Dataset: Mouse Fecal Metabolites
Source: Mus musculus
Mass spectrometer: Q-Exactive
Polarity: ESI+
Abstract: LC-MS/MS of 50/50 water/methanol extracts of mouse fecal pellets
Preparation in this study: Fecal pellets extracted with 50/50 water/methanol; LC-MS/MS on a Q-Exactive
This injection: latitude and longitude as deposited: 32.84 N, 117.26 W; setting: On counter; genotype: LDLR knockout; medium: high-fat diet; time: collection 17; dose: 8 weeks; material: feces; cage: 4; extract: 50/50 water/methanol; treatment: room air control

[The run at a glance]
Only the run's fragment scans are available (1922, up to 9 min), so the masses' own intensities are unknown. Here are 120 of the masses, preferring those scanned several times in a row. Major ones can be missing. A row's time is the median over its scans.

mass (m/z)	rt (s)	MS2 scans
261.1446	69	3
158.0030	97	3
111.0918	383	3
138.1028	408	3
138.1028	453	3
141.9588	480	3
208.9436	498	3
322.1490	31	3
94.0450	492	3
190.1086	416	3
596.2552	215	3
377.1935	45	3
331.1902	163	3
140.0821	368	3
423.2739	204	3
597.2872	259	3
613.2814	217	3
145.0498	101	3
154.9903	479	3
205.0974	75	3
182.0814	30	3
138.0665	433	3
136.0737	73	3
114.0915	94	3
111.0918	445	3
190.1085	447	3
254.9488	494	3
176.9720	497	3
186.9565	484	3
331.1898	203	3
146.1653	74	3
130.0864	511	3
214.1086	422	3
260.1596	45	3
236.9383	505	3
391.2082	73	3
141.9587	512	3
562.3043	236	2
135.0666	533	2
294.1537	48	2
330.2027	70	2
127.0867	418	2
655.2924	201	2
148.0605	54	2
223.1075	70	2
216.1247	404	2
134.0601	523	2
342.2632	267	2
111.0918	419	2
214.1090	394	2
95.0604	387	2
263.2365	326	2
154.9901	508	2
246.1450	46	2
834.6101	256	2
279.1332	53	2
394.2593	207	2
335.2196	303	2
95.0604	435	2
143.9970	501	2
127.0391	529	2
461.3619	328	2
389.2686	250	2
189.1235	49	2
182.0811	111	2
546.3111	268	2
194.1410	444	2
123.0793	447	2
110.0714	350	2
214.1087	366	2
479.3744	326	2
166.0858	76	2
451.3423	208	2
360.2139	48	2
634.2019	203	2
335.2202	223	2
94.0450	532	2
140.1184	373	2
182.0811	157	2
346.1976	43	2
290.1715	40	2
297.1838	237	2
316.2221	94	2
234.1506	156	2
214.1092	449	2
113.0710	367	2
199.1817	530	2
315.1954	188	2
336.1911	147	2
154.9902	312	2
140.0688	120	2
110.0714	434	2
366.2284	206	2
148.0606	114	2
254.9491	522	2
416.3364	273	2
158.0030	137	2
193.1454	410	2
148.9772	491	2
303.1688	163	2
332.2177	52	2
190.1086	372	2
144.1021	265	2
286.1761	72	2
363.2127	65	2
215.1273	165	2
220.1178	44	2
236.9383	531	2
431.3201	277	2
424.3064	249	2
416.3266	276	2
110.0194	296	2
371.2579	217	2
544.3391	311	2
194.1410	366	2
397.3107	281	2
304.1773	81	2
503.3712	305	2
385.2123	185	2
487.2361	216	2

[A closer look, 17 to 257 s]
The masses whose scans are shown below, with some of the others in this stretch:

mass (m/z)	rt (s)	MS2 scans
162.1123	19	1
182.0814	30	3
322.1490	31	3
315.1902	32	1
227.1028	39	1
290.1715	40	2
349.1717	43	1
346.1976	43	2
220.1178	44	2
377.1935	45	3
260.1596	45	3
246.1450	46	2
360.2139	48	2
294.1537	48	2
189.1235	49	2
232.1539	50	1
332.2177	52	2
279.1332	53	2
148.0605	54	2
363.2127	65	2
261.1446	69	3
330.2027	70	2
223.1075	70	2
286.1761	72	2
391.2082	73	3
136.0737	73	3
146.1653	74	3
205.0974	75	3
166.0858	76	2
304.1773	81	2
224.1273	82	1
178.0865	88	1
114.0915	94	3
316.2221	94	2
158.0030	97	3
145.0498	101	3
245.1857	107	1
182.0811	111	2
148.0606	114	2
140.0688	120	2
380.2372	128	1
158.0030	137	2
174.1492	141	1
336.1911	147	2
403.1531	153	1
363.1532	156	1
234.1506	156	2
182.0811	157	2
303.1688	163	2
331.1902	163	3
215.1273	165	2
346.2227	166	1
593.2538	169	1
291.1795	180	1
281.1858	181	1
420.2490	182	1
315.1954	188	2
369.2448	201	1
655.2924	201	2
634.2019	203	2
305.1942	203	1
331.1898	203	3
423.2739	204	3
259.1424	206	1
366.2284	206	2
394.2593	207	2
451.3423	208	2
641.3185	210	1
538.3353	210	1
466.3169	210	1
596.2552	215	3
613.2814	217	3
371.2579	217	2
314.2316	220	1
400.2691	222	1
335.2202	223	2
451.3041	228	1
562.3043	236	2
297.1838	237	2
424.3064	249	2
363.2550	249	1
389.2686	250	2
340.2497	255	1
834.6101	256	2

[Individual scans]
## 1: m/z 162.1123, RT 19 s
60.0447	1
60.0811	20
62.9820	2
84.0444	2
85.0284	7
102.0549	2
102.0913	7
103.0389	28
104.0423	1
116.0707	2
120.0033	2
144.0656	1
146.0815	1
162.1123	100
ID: Level 3: related to the [M+H]+ ion of 4-aminovaleric acid betaine, CC(CCC(=O)[O-])[N+](C)(C)C, with +O -CH2 (+1.9793 Da). Ion C7H16NO3+, neutral C7H15NO3. The formula is firmer than the structure.
Fragment ions: 162.1123: C7H16NO3+ precursor; 103.0389: C4H7O3+ (loss of C3H9N); 102.0549: C4H8NO2+ (loss of C3H8O); 85.0284: C4H5O2+; 60.0811: C3H10N+

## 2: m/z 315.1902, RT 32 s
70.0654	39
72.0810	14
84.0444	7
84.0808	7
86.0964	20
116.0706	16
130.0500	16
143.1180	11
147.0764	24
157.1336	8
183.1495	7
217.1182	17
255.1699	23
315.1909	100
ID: Mass differences fit C2H4O2 to 255.1699, C5H8O4 to 183.1495. Fragments with one fitting formula: 130.0500 C5H8NO3+, 116.0706 C5H10NO2+, 86.0964 C5H12N+, 84.0808 C5H10N+, 84.0444 C4H6NO+, 72.0810 C4H10N+, 70.0654 C4H8N+. Candidate ion formulas, none certain: C15H27N2O5+, score 0.24. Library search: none.

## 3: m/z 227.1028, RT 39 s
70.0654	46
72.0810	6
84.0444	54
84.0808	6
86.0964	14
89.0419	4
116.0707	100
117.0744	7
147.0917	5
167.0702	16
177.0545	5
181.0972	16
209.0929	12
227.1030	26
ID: C10H14N2O4, [M+H]+: PyroGlu-Pro or an isomer (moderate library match). O=C1CCC(C(=O)N2CCCC2C(=O)O)N1.
Fragment ions: 227.1030: C10H15N2O4+ precursor; 209.0929: C10H13N2O3+ (loss of H2O); 181.0972: C9H13N2O2+ (loss of CH2O2); 167.0702: C9H11O3+ (loss of CH4N2O); 116.0707: C5H10NO2+; 86.0964: C5H12N+; 84.0808: C5H10N+; 84.0444: C4H6NO+; 72.0810: C4H10N+; 70.0654: C4H8N+

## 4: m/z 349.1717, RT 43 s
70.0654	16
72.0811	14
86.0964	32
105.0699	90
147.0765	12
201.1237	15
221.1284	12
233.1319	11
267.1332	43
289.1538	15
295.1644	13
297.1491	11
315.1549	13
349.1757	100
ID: Fragments with one fitting formula: 105.0699 C8H9+, 86.0964 C5H12N+, 72.0811 C4H10N+, 70.0654 C4H8N+. No confident formula. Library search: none.

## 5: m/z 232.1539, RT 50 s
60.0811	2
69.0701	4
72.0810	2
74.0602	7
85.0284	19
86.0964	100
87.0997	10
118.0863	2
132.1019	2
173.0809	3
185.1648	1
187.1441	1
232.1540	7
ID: The ion is C11H22NO4+. Confidence 1.00.
Fragment ions: 232.1540: C11H22NO4+ precursor; 86.0964: C5H12N+; 85.0284: C4H5O2+; 74.0602: C3H8NO+; 69.0701: C5H9+

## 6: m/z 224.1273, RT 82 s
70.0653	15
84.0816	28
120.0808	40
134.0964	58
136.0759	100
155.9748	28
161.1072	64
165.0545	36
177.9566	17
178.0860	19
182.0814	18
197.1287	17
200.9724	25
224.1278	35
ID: The ion is C12H18NO3+. Confidence 0.92. Likely class: Carboxylic acids and derivatives.
Fragment ions: 224.1278: C12H18NO3+ precursor; 182.0814: C9H12NO3+ (loss of C3H6); 178.0860: C10H12NO2+ (loss of C2H6O); 165.0545: C9H9O3+ (loss of C3H9N); 136.0759: C8H10NO+ (loss of C4H8O2); 134.0964: C9H12N+ (loss of C3H6O3); 120.0808: C8H10N+; 84.0816: C5H10N+; 70.0653: C4H8N+

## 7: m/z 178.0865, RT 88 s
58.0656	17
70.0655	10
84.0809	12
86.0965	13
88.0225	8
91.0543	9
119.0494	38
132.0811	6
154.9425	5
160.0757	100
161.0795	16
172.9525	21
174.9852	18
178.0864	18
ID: Likely 5-Hydroxytryptophol, OCCc1c[nH]c2ccc(O)cc12 (C10H11NO2, [M+H]+). Confidence 0.71.
Candidates for C10H11NO2 [M+H]+, with the chance of each: 5-Hydroxytryptophol, OCCc1c[nH]c2ccc(O)cc12: 71%; something else: 29%
Fragment ions: 178.0864: C10H12NO2+ precursor; 160.0757: C10H10NO+ (loss of H2O); 132.0811: C9H10N+ (loss of CH2O2); 119.0494: C8H7O+ (loss of C2H5NO); 91.0543: C7H7+ (loss of C3H5NO2); 70.0655: C4H8N+; 58.0656: C3H8N+

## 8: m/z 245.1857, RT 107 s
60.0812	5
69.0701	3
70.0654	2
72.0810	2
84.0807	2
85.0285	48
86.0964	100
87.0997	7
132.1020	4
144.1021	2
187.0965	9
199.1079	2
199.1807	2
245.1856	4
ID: C12H24N2O3, [M+H]+: Leucylleucine or an isomer (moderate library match). CC(C)CC(N)C(=O)NC(CC(C)C)C(=O)O The spectrum does not separate it from H-Leu-Ile-OH (CCC(C)C(NC(=O)C(N)CC(C)C)C(=O)O).
Fragment ions: 245.1856: C12H25N2O3+ precursor; 199.1807: C11H23N2O+ (loss of CH2O2); 132.1020: C6H14NO2+; 86.0964: C5H12N+; 84.0807: C5H10N+; 72.0810: C4H10N+; 70.0654: C4H8N+

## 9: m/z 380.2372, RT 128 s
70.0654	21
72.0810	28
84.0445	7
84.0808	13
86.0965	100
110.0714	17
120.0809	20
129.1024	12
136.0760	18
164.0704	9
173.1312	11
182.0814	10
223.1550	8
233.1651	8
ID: Fragments with one fitting formula: 120.0809 C8H10N+, 86.0965 C5H12N+, 84.0808 C5H10N+, 84.0445 C4H6NO+, 72.0810 C4H10N+, 70.0654 C4H8N+. No confident formula. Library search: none.

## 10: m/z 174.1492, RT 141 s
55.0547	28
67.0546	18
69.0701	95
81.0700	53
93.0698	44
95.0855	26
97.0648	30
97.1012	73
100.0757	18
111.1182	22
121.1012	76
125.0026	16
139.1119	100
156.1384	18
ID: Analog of 4S-Hydroxy-2E-nonenal (CCCCCC(O)C=CC=O); mass difference +17.0265, +H3N. That gives C9H20NO2+. Likely change: ammonia added, most simply the ammonium adduct of the same compound. The scaffold is a hypothesis.
Fragment ions: 156.1384: C9H18NO+ (loss of H2O); 139.1119: C9H15O+ (loss of H2O + NH3); 121.1012: C9H13+ (loss of 2 H2O + NH3); 100.0757: C5H10NO+ (loss of C4H10O); 97.1012: C7H13+ (loss of C2H7NO2); 97.0648: C6H9O+; 95.0855: C7H11+; 93.0698: C7H9+; 81.0700: C6H9+; 69.0701: C5H9+; 67.0546: C5H7+; 55.0547: C4H7+

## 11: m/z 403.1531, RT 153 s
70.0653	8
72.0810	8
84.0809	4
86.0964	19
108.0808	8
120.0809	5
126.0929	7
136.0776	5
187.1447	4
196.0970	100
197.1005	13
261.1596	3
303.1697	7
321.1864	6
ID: Fragments with one fitting formula: 120.0809 C8H10N+, 108.0808 C7H10N+, 86.0964 C5H12N+, 72.0810 C4H10N+, 70.0653 C4H8N+. Candidate ion formulas, none certain: C17H27N2O7S+, score 0.11. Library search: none.

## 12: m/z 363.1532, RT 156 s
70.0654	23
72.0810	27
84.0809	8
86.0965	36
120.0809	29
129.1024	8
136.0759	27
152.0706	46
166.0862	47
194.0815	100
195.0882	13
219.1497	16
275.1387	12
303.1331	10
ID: Ion C18H23N2O6+, likely [M+H]+ of C18H22N2O6; structure open. Confidence 0.94.
Fragment ions: 303.1331: C16H19N2O4+ (loss of C2H4O2); 275.1387: C15H19N2O3+ (loss of C3H4O3); 219.1497: C13H19N2O+; 195.0882: C10H13NO3+•; 194.0815: C10H12NO3+; 166.0862: C9H12NO2+; 152.0706: C8H10NO2+; 136.0759: C8H10NO+; 129.1024: C6H13N2O+; 120.0809: C8H10N+; 86.0965: C5H12N+; 84.0809: C5H10N+; 72.0810: C4H10N+; 70.0654: C4H8N+

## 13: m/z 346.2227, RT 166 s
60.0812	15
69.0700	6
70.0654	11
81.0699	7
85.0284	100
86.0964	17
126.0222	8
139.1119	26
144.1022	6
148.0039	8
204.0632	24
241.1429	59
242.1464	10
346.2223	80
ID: Fragments are those of a acylcarnitine. Mass fits CAR 10:1;O2, C17H31NO6, as [M+H]+. Only the carbons, unsaturation and extra oxygens of the chain are known.
Fragment ions: 346.2223: C17H32NO6+ precursor; 241.1429: C13H21O4+; 144.1022: C7H14NO2+; 139.1119: C9H15O+; 86.0964: C5H12N+; 85.0284: C4H5O2+; 81.0699: C6H9+; 70.0654: C4H8N+; 69.0700: C5H9+; 60.0812: C3H10N+

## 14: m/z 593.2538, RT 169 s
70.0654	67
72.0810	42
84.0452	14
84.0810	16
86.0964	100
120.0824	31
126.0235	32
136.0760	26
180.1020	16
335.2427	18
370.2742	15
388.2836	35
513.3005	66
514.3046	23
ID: Fragments with one fitting formula: 86.0964 C5H12N+, 84.0810 C5H10N+, 84.0452 C4H6NO+, 72.0810 C4H10N+, 70.0654 C4H8N+. No confident formula. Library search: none.

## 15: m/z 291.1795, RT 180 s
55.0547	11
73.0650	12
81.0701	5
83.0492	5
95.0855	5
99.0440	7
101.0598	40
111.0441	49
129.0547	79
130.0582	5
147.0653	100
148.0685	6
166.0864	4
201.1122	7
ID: Ion C14H27O6+, likely [M+H]+ of C14H26O6; structure open. Confidence 0.95. Likely class: Fatty Acyls.
Fragment ions: 201.1122: C10H17O4+ (loss of C4H10O2); 147.0653: C6H11O4+; 129.0547: C6H9O3+; 111.0441: C6H7O2+; 101.0598: C5H9O2+; 99.0440: C5H7O2+; 95.0855: C7H11+; 83.0492: C5H7O+; 81.0701: C6H9+; 73.0650: C4H9O+; 55.0547: C4H7+

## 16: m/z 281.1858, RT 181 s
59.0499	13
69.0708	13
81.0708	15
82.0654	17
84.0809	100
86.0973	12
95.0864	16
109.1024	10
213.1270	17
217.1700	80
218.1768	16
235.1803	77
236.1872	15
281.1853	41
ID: Ion C15H25N2O3+, likely [M+H]+ of C15H24N2O3; structure open. Confidence 0.89.
Fragment ions: 281.1853: C15H25N2O3+ precursor; 236.1872: C14H24N2O+•; 235.1803: C14H23N2O+ (loss of CH2O2); 218.1768: C14H22N2+•; 217.1700: C14H21N2+ (loss of CH2O2 + H2O); 95.0864: C7H11+; 86.0973: C5H12N+; 84.0809: C5H10N+; 82.0654: C5H8N+; 81.0708: C6H9+; 69.0708: C5H9+; 59.0499: C3H7O+

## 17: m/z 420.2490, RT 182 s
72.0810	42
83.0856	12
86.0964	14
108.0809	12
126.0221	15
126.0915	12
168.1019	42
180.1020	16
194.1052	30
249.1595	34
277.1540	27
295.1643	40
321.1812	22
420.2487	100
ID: The ion is C22H34N3O5+. This scan alone may not settle the call. Confidence 0.94.
Fragment ions: 420.2487: C22H34N3O5+ precursor; 321.1812: C17H25N2O4+ (loss of C5H9NO); 295.1643: C15H23N2O4+; 277.1540: C15H21N2O3+; 249.1595: C14H21N2O2+; 194.1052: C10H14N2O2+•; 180.1020: C10H14NO2+; 168.1019: C9H14NO2+; 126.0915: C7H12NO+; 108.0809: C7H10N+; 86.0964: C5H12N+; 83.0856: C6H11+; 72.0810: C4H10N+

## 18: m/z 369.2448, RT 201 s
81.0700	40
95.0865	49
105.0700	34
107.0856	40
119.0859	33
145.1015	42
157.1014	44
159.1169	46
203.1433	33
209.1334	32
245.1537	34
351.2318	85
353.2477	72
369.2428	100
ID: Best ion formula, uncertain: C24H33O3+. This scan alone may not settle the call. Confidence 0.82.
Fragment ions: 369.2428: C24H33O3+ precursor; 351.2318: C24H31O2+ (loss of H2O); 245.1537: C16H21O2+; 209.1334: C16H17+; 203.1433: C14H19O+; 159.1169: C12H15+; 157.1014: C12H13+; 145.1015: C11H13+; 119.0859: C9H11+; 107.0856: C8H11+; 105.0700: C8H9+; 95.0865: C7H11+; 81.0700: C6H9+

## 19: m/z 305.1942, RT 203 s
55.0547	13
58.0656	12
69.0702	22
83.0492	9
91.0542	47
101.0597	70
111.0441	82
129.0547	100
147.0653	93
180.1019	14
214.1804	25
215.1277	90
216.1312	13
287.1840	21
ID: Ion C15H29O6+, likely [M+H]+ of C15H28O6; structure open. Confidence 0.96. Likely class: Fatty Acyls.
Candidates for C15H28O6 [M+H]+, with the chance of each: CC(C)(CO)COC(=O)CCCCC(=O)OCCCCO (in silico): 9%; O=C(CCCCC(=O)OCCCCCO)OCCCCO (in silico): 6%; something else: 85%
Fragment ions: 287.1840: C15H27O5+ (loss of H2O); 215.1277: C11H19O4+ (loss of C4H10O2); 147.0653: C6H11O4+; 129.0547: C6H9O3+; 111.0441: C6H7O2+; 101.0597: C5H9O2+; 91.0542: C7H7+; 83.0492: C5H7O+; 69.0702: C5H9+; 55.0547: C4H7+

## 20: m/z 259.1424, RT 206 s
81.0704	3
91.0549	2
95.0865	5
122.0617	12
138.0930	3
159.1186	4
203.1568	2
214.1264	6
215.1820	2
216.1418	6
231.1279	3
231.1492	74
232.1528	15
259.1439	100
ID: Best ion formula, uncertain: C15H19N2O2+. This scan alone may not settle the call. Confidence 0.71.
Fragment ions: 259.1439: C15H19N2O2+ precursor; 231.1492: C14H19N2O+ (loss of CO); 95.0865: C7H11+

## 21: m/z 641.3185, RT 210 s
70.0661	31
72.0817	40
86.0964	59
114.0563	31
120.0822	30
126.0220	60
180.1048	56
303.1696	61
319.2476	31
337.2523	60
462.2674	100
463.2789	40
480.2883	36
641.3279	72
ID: Fragments with one fitting formula: 86.0964 C5H12N+, 72.0817 C4H10N+, 70.0661 C4H8N+. No confident formula. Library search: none.

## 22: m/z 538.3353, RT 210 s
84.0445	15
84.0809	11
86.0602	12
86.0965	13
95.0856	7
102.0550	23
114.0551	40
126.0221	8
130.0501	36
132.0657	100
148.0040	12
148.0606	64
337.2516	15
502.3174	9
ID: Ion C29H48NO8+, likely [M+H]+ of C29H47NO8; structure open. Confidence 0.80. Likely class: Steroids and steroid derivatives. This scan alone may not settle the call.
Fragment ions: 502.3174: C29H44NO6+ (loss of 2 H2O); 148.0606: C5H10NO4+; 132.0657: C5H10NO3+; 130.0501: C5H8NO3+; 114.0551: C5H8NO2+; 102.0550: C4H8NO2+; 95.0856: C7H11+; 86.0965: C5H12N+; 86.0602: C4H8NO+; 84.0809: C5H10N+; 84.0445: C4H6NO+

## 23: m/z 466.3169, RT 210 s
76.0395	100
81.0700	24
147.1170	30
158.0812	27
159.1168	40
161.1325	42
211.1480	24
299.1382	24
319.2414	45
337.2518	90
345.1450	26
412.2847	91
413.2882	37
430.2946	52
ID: [M+H]+ of C26H43NO6; best candidate, uncertain: glycohyocholic acid, CC(CCC(=O)NCC(=O)O)C1CCC2C3C(O)C(O)C4CC(O)CCC4(C)C3CCC12C. Confidence 0.66. Likely class: Steroids and steroid derivatives.
Candidates for C26H43NO6 [M+H]+, with the chance of each: glycohyocholic acid, CC(CCC(=O)NCC(=O)O)C1CCC2C3C(O)C(O)C4CC(O)CCC4(C)C3CCC12C: 66%; something else: 34%
Fragment ions: 430.2946: C26H40NO4+ (loss of 2 H2O); 412.2847: C26H38NO3+ (loss of 3 H2O); 337.2518: C24H33O+; 319.2414: C24H31+; 299.1382: C14H21NO6+•; 211.1480: C16H19+; 161.1325: C12H17+; 159.1168: C12H15+; 158.0812: C7H12NO3+; 147.1170: C11H15+; 81.0700: C6H9+; 76.0395: C2H6NO2+

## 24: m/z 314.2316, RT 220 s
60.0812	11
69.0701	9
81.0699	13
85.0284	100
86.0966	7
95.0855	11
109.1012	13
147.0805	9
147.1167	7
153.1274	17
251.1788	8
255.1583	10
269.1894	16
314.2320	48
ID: Level 3: CAR 10:1 | C17H31NO4 | [M+H]+.
Fragment ions: 314.2320: C17H32NO4+ precursor; 255.1583: C14H23O4+ (loss of C3H9N); 153.1274: C10H17O+; 147.1167: C11H15+; 147.0805: C10H11O+; 109.1012: C8H13+; 95.0855: C7H11+; 86.0966: C5H12N+; 85.0284: C4H5O2+; 81.0699: C6H9+; 69.0701: C5H9+; 60.0812: C3H10N+

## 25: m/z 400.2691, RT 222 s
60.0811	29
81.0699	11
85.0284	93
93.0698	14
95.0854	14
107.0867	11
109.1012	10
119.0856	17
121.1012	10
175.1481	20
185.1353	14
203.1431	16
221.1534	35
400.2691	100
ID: Lipid: CAR 14:2;O2 (C21H37NO6, [M+H]+).
Fragment ions: 400.2691: C21H38NO6+ precursor; 221.1534: C14H21O2+; 203.1431: C14H19O+; 175.1481: C13H19+; 121.1012: C9H13+; 119.0856: C9H11+; 109.1012: C8H13+; 107.0867: C8H11+; 95.0854: C7H11+; 93.0698: C7H9+; 85.0284: C4H5O2+; 81.0699: C6H9+; 60.0811: C3H10N+

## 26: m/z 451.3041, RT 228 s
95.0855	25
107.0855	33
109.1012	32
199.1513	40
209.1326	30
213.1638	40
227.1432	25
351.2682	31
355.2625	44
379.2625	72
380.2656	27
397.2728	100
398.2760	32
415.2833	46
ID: Level 3: related to the [M+H]+ ion of 3-alpha-7-beta-12-keto, CC(CCC(=O)O)C1CCC2C3C(O)CC4CC(O)CCC4(C)C3CC(=O)C12C, with +C2H4O (+44.0262 Da). Likely C26H42O6, observed as [M+H]+. The link is tentative.
Fragment ions: 415.2833: C26H39O4+ (loss of 2 H2O); 397.2728: C26H37O3+ (loss of 3 H2O); 379.2625: C26H35O2+; 351.2682: C25H35O+; 227.1432: C16H19O+; 213.1638: C16H21+; 209.1326: C16H17+; 109.1012: C8H13+; 107.0855: C8H11+; 95.0855: C7H11+

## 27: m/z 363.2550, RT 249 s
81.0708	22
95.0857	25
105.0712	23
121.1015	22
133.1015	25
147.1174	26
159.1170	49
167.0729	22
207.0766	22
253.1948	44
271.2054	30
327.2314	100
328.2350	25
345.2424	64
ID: Fragments with one fitting formula: 159.1170 C12H15+, 147.1174 C11H15+, 133.1015 C10H13+, 121.1015 C9H13+, 95.0857 C7H11+, 81.0708 C6H9+. No confident formula. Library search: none.

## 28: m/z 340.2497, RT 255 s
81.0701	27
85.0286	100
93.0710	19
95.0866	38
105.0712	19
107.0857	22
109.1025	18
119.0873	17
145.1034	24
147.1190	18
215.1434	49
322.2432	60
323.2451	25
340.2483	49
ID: Best ion formula, uncertain: C19H34NO4+.

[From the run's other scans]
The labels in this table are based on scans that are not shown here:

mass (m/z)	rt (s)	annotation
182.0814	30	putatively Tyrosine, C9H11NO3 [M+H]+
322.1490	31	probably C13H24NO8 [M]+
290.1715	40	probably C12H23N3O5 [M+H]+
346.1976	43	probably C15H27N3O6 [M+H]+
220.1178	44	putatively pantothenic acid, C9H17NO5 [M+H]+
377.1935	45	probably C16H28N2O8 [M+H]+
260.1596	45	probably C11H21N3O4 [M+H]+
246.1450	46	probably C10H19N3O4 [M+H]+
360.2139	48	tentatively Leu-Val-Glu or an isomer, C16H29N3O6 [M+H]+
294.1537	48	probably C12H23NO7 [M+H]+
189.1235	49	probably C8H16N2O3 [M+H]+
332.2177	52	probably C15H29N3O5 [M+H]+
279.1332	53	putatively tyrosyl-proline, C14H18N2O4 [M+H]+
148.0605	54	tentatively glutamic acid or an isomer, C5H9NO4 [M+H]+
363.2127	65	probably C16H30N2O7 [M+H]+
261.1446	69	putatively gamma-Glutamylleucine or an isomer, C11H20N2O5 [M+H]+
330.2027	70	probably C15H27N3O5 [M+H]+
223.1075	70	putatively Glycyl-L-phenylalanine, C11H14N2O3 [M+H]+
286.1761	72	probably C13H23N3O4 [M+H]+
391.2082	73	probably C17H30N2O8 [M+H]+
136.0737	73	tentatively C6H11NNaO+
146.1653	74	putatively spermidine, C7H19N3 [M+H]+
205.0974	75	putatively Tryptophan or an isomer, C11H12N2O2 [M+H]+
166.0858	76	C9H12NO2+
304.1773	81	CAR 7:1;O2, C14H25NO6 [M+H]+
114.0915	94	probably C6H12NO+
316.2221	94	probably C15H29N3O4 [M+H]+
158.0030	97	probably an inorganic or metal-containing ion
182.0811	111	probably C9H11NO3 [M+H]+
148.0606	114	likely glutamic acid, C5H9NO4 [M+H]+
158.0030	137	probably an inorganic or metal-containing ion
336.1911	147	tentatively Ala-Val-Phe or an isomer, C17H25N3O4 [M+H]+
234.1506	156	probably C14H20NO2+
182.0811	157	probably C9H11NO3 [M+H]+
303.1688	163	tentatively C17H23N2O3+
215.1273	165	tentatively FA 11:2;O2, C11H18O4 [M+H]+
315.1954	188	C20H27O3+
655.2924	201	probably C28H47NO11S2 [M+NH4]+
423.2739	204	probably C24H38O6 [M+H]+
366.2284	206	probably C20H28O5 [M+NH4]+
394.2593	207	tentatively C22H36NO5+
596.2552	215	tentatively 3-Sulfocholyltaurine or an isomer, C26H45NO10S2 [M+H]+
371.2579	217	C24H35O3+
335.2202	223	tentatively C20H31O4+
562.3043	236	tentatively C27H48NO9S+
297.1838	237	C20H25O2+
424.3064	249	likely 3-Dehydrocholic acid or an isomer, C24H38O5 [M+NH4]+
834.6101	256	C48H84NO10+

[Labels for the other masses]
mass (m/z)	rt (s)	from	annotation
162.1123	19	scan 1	probably C7H15NO3 [M+H]+
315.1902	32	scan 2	not assigned
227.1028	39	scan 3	tentatively PyroGlu-Pro or an isomer, C10H14N2O4 [M+H]+
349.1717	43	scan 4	not assigned
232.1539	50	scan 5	C11H22NO4+
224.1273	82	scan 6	C12H18NO3+
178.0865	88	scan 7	likely 5-Hydroxytryptophol, C10H11NO2 [M+H]+
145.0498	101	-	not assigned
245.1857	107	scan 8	tentatively Leucylleucine or an isomer, C12H24N2O3 [M+H]+
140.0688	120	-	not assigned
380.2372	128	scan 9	not assigned
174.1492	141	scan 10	C9H20NO2+
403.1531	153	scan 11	not assigned
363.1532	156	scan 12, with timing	probably [2M+H]+ of the molecule that gives 182.0811 (C9H11NO3)
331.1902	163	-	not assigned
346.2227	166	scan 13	CAR 10:1;O2, C17H31NO6 [M+H]+
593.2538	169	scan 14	not assigned
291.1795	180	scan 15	probably C14H26O6 [M+H]+
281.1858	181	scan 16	probably C15H24N2O3 [M+H]+
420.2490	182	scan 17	probably C22H34N3O5+
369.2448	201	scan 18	tentatively C24H33O3+
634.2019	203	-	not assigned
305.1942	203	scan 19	probably C15H28O6 [M+H]+
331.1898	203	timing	probably [M+H-H2O]+ of the molecule that gives 366.2284 (C20H28O5)
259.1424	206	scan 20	tentatively C15H19N2O2+
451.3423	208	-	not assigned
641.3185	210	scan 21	not assigned
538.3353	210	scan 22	probably C29H47NO8 [M+H]+
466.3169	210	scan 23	tentatively glycohyocholic acid, C26H43NO6 [M+H]+
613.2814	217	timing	probably [M+NH4]+ of the molecule that gives 596.2552 (tentatively 3-Sulfocholyltaurine or an isomer)
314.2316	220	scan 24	CAR 10:1, C17H31NO4 [M+H]+
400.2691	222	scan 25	CAR 14:2;O2, C21H37NO6 [M+H]+
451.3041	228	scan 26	probably C26H42O6 [M+H]+
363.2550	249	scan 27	not assigned
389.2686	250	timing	probably [M+H-H2O]+ of the molecule that gives 424.3064 (likely 3-Dehydrocholic acid or an isomer)
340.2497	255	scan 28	tentatively C19H34NO4+

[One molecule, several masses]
- At 157 s, 2 masses probably come from one molecule, C9H11NO3: 182.0811 [M+H]+ and 363.1532 [2M+H]+.
- At 206 s, 2 masses probably come from one molecule, C20H28O5: 366.2284 [M+NH4]+ and 331.1898 [M+H-H2O]+.
- At 215 s, 2 masses probably come from one molecule, tentatively 3-Sulfocholyltaurine or an isomer (C26H45NO10S2): 596.2552 [M+H]+ and 613.2814 [M+NH4]+.
- At 249 s, 2 masses probably come from one molecule, likely 3-Dehydrocholic acid or an isomer (C24H38O5): 424.3064 [M+NH4]+ and 389.2686 [M+H-H2O]+.